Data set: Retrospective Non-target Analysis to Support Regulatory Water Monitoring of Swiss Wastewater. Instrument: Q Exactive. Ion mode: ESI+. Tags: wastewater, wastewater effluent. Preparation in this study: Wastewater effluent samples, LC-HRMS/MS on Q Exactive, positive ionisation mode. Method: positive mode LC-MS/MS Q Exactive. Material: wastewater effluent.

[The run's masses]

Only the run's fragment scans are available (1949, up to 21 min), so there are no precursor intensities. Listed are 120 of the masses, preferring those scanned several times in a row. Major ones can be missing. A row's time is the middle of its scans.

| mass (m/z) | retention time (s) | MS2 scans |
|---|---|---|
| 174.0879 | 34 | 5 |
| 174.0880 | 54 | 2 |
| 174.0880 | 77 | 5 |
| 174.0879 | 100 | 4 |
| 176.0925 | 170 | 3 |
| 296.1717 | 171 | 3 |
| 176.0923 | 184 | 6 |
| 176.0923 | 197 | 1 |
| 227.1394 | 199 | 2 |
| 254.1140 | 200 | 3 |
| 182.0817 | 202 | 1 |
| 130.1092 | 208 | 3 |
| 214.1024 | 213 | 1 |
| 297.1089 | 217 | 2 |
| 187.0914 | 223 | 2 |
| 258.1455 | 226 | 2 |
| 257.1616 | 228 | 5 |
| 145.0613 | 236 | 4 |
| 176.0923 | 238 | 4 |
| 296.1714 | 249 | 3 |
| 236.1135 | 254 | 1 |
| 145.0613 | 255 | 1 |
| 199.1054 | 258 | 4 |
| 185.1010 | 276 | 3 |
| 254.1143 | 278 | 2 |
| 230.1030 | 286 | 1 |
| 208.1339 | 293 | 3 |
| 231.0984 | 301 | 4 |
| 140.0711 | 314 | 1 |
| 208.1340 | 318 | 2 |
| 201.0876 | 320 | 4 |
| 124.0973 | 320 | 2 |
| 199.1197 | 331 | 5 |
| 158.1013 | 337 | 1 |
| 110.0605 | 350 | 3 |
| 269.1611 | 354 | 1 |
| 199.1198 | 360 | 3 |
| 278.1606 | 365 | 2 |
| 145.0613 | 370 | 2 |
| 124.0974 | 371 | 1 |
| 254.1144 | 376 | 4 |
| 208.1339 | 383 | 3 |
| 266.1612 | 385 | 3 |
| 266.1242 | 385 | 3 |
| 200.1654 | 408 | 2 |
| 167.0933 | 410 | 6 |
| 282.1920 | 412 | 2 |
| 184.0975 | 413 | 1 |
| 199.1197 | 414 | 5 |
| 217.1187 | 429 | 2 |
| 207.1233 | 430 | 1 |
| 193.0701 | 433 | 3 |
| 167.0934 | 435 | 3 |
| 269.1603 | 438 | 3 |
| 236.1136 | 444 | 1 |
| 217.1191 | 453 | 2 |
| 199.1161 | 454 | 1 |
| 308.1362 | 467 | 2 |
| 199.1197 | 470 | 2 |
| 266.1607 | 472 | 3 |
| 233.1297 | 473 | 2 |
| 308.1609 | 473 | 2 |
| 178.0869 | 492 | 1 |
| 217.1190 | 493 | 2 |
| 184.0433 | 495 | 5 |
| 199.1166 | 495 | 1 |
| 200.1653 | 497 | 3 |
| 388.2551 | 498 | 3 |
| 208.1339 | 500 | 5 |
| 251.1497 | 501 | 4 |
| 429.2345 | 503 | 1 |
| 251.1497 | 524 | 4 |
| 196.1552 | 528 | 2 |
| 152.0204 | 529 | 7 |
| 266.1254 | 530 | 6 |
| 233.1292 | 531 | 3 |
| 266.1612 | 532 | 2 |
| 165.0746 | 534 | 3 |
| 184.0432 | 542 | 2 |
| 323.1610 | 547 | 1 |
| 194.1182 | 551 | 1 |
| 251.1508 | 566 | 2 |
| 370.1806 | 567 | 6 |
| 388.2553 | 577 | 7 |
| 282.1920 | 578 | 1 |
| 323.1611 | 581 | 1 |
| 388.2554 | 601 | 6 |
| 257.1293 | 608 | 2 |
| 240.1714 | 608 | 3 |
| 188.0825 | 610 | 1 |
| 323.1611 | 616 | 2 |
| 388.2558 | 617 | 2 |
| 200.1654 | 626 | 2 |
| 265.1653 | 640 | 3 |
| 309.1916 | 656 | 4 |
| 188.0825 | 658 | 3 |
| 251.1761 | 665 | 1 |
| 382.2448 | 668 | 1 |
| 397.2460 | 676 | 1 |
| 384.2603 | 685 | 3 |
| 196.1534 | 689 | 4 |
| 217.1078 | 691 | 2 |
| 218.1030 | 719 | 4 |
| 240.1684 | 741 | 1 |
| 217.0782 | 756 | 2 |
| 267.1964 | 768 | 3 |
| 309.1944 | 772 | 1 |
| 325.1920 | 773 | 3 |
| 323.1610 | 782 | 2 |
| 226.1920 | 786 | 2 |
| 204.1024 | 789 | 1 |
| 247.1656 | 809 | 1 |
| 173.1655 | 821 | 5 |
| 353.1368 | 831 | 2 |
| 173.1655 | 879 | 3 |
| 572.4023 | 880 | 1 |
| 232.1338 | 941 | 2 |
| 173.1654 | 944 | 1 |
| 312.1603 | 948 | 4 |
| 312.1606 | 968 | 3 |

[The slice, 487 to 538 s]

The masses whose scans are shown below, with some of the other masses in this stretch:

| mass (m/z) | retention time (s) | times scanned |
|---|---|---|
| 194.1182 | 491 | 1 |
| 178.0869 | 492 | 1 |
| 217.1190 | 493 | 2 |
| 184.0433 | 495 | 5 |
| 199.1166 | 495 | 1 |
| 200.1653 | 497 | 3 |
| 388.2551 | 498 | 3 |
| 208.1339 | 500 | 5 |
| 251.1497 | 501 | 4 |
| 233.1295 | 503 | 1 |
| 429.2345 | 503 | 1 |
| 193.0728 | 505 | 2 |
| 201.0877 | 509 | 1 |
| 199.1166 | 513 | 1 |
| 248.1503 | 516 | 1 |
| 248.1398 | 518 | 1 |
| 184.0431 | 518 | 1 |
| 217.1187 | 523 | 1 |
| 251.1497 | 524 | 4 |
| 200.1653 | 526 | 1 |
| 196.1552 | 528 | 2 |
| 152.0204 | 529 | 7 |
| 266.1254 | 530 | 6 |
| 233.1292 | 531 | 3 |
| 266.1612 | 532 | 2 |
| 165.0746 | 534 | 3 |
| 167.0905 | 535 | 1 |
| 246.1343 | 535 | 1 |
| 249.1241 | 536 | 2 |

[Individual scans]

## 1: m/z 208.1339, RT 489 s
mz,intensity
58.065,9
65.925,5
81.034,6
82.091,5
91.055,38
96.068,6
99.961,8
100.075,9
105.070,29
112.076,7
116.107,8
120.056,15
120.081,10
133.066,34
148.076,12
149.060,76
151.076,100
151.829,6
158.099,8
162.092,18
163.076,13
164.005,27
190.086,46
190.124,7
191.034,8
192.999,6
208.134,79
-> The ion is C12H18NO2+. Confidence 0.99.
Peak assignments:
  208.134: C12H18NO2+ (precursor)
  163.076: C10H11O2+ loss of C2H7N
  162.092: C10H12NO+ loss of C2H6O
  151.076: C9H11O2+ loss of C3H7N
  149.060: C9H9O2+ loss of C3H9N
  148.076: C9H10NO+ loss of C3H8O
  133.066: C9H9O+ loss of C3H9NO
  120.081: C8H10N+ loss of C4H8O2
  116.107: C6H14NO+ loss of C6H4O
  112.076: C6H10NO+ loss of C6H8O
  105.070: C8H9+
  100.075: C5H10NO+
  91.055: C7H7+
  81.034: C5H5O+
  58.065: C3H8N+

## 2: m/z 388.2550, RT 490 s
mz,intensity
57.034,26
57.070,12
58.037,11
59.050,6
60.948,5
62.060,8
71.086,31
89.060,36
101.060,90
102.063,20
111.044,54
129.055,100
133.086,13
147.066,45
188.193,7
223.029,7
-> Reads as magnesium adduct ion (MgC18H38NO6+). Confidence 0.58.

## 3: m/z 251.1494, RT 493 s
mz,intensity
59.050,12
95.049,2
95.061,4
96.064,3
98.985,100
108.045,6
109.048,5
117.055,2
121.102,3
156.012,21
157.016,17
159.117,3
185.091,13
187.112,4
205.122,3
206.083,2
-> The ion is C11H23O6+. A better scan would help confirm this. Much of the strong signal is not assigned to this ion.

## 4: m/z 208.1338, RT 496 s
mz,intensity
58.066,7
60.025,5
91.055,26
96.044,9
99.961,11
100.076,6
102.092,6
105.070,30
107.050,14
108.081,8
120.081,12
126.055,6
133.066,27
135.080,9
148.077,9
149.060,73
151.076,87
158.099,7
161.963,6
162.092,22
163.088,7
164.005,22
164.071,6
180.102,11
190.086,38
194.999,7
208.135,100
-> The ion is C12H18NO2+. Confidence 0.99.
Peak assignments:
  208.135: C12H18NO2+ (precursor)
  180.102: C10H14NO2+ loss of C2H4
  164.071: C9H10NO2+ loss of C3H8
  162.092: C10H12NO+ loss of C2H6O
  151.076: C9H11O2+ loss of C3H7N
  149.060: C9H9O2+ loss of C3H9N
  148.077: C9H10NO+ loss of C3H8O
  133.066: C9H9O+ loss of C3H9NO
  126.055: C6H8NO2+ loss of C6H10
  120.081: C8H10N+ loss of C4H8O2
  108.081: C7H10N+
  107.050: C7H7O+
  105.070: C8H9+
  102.092: C5H12NO+
  100.076: C5H10NO+
  96.044: C5H6NO+
  91.055: C7H7+
  58.066: C3H8N+

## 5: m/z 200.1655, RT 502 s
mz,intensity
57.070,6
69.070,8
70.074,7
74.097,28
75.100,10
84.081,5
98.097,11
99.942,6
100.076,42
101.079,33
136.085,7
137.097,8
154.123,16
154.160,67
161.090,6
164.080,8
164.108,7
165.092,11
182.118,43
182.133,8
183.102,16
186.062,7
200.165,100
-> Ion C11H22NO2+, likely [M+H]+ of C11H21NO2; structure open. Confidence 0.95. Class: Carboxylic acids and derivatives.
Peak assignments:
  200.165: C11H22NO2+ (precursor)
  154.160: C10H20N+ loss of CH2O2
  154.123: C9H16NO+ loss of C2H6O
  137.097: C9H13O+
  100.076: C5H10NO+
  98.097: C6H12N+
  84.081: C5H10N+
  74.097: C4H12N+
  69.070: C5H9+
  57.070: C4H9+

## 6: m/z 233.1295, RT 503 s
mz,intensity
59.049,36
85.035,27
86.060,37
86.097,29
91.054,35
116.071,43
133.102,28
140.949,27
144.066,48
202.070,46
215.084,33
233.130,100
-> Ion formula probably C13H17N2O2+. A better scan would help confirm this. Confidence 0.82.
Peak assignments:
  233.130: C13H17N2O2+ (precursor)
  133.102: C10H13+
  116.071: C5H10NO2+
  91.054: C7H7+
  86.097: C5H12N+
  86.060: C4H8NO+
  59.049: C3H7O+

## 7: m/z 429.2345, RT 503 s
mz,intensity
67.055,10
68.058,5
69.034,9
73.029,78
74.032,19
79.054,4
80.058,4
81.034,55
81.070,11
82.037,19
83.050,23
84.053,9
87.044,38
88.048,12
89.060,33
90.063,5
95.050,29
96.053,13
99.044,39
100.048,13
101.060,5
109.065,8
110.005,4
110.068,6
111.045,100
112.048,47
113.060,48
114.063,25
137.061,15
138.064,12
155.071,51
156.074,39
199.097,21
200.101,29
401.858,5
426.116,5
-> Tentative formulas, best first: C18H37O11+ 0.71. The first would be C18H36O11 as [M+H]+. Under C18H37O11+: assigned product ions: 199.097 C10H15O4+, 155.071 C8H11O3+, 137.061 C8H9O2+, 113.060 C6H9O2+, 111.045 C6H7O2+, 109.065 C7H9O+, 101.060 C5H9O2+, 99.044 C5H7O2+, 95.050 C6H7O+, 89.060 C4H9O2+, 87.044 C4H7O2+, 83.050 C5H7O+, 81.070 C6H9+, 81.034 C5H5O+, 79.054 C6H7+, 73.029 C3H5O2+, 69.034 C4H5O+, 67.055 C5H7+.

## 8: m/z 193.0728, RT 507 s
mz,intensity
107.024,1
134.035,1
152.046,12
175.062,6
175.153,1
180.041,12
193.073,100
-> The ion is C8H9N4O2+. Confidence 0.99.
Peak assignments:
  193.073: C8H9N4O2+ (precursor)
  175.062: C8H7N4O+ loss of H2O
  152.046: C6H6N3O2+ loss of C2H3N
  134.035: C6H4N3O+ loss of C2H5NO
  107.024: C5H3N2O+ loss of C3H6N2O

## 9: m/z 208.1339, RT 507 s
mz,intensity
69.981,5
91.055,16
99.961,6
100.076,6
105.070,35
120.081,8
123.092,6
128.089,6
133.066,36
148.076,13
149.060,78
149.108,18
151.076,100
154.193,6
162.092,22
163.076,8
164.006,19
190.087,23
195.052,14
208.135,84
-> The ion is C12H18NO2+. Confidence 0.99.
Peak assignments:
  208.135: C12H18NO2+ (precursor)
  163.076: C10H11O2+ loss of C2H7N
  162.092: C10H12NO+ loss of C2H6O
  151.076: C9H11O2+ loss of C3H7N
  149.060: C9H9O2+ loss of C3H9N
  148.076: C9H10NO+ loss of C3H8O
  133.066: C9H9O+ loss of C3H9NO
  120.081: C8H10N+ loss of C4H8O2
  105.070: C8H9+
  100.076: C5H10NO+
  91.055: C7H7+

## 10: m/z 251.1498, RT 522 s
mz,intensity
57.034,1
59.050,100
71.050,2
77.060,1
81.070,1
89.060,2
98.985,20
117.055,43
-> Ion C11H23O6+, likely [M+H]+ of C11H22O6; structure open. Confidence 0.84.
Peak assignments:
  117.055: C5H9O3+
  59.050: C3H7O+

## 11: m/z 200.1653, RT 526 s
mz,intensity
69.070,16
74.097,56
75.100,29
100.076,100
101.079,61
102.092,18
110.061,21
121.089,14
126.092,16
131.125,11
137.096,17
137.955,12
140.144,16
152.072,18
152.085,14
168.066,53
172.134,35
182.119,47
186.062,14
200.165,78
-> The ion is C11H22NO2+. Confidence 0.96.
Peak assignments:
  200.165: C11H22NO2+ (precursor)
  172.134: C9H18NO2+ loss of C2H4
  140.144: C9H18N+ loss of C2H4O2
  137.096: C9H13O+
  126.092: C7H12NO+ loss of C4H10O
  121.089: C8H11N+•
  110.061: C6H8NO+
  102.092: C5H12NO+ loss of C6H10O
  100.076: C5H10NO+
  74.097: C4H12N+
  69.070: C5H9+

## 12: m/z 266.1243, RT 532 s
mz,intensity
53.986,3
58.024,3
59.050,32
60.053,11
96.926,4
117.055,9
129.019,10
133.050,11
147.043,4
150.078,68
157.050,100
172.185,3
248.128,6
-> Ion formula probably C11H16N5O3+.

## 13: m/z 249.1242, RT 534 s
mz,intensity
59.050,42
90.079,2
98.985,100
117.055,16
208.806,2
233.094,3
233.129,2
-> Small ions: 117.055 C5H9O3+, 59.050 C3H7O+.

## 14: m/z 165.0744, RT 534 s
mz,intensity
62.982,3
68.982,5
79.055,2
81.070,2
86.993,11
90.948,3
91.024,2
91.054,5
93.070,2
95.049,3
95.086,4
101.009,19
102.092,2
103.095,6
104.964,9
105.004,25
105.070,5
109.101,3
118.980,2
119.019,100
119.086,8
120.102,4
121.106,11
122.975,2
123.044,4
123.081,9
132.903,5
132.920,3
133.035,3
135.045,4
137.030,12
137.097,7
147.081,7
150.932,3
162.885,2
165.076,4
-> Small ions: 119.086 C9H11+.

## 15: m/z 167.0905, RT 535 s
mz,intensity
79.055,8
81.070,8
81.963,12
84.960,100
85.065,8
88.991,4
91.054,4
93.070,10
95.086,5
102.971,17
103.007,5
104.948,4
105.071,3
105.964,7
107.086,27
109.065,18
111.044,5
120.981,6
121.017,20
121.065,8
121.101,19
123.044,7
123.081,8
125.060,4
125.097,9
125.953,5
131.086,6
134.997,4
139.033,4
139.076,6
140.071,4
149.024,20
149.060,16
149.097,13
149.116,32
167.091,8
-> Small ions: 121.101 C9H13+, 107.086 C8H11+, 95.086 C7H11+, 93.070 C7H9+, 81.070 C6H9+, 79.055 C6H7+.

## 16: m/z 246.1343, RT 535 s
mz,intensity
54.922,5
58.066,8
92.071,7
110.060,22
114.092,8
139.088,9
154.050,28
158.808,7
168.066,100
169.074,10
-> Small ions: 114.092 C6H12NO+, 110.060 C6H8NO+, 92.071 C3H10NO2+, 58.066 C3H8N+.

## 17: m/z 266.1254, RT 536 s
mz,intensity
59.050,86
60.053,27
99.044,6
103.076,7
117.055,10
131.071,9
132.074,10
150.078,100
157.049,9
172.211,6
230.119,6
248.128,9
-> Ion C11H16N5O3+, likely [M+H]+ of C11H15N5O3; structure open. Confidence 0.95. Class: Purine nucleosides.
Possible structures for C11H15N5O3 [M+H]+ (probability):
  0.25 N6-Methyl-deoxyadenosine, CNc1ncnc2c1ncn2C1CC(O)C(CO)O1
  0.03 C=C1NC(N)=Nc2c1ncn2C1CC(O)C(CO)O1
  0.72 other
Peak assignments:
  150.078: C6H8N5+
  131.071: C6H11O3+
  117.055: C5H9O3+
  103.076: C5H11O2+
  99.044: C5H7O2+
  59.050: C3H7O+

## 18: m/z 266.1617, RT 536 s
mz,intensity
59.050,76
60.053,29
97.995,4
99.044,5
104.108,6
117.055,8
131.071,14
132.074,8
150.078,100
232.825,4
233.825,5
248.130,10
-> Tentative formulas, best first: C12H20N5O2+ 0.21. Small ions: 150.078 C6H8N5+, 131.071 C6H11O3+, 117.055 C5H9O3+, 104.108 C5H14NO+, 59.050 C3H7O+.

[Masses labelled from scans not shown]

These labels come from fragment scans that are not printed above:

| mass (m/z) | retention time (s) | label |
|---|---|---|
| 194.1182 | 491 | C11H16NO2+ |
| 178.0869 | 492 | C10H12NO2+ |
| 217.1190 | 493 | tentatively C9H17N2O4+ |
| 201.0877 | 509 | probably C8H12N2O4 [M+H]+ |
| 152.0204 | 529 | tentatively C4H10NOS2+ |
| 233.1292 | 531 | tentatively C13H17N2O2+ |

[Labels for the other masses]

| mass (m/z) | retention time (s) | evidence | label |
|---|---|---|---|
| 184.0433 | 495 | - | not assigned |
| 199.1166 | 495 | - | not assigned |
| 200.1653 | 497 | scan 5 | probably C11H21NO2 [M+H]+ |
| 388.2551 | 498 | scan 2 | probably a magnesium adduct ion |
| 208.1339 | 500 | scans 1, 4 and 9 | C12H18NO2+ |
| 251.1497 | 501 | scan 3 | probably C11H23O6+ (the spectrum may be mixed) |
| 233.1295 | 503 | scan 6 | tentatively C13H17N2O2+ |
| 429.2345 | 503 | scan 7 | not assigned |
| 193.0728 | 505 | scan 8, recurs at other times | C8H9N4O2+ (perhaps background, or a peak's tail) |
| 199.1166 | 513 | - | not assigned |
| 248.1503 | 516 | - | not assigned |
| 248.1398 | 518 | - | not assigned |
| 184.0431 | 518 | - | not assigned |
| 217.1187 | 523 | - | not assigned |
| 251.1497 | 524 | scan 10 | probably C11H22O6 [M+H]+ |
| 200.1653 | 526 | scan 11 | C11H22NO2+ |
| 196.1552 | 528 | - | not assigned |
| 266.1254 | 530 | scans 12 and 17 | probably C11H15N5O3 [M+H]+ |
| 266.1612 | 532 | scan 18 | not assigned |
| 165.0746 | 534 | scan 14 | not assigned |
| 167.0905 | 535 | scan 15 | not assigned |
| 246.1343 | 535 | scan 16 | not assigned |
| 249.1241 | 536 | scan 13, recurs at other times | not assigned (perhaps background, or a peak's tail) |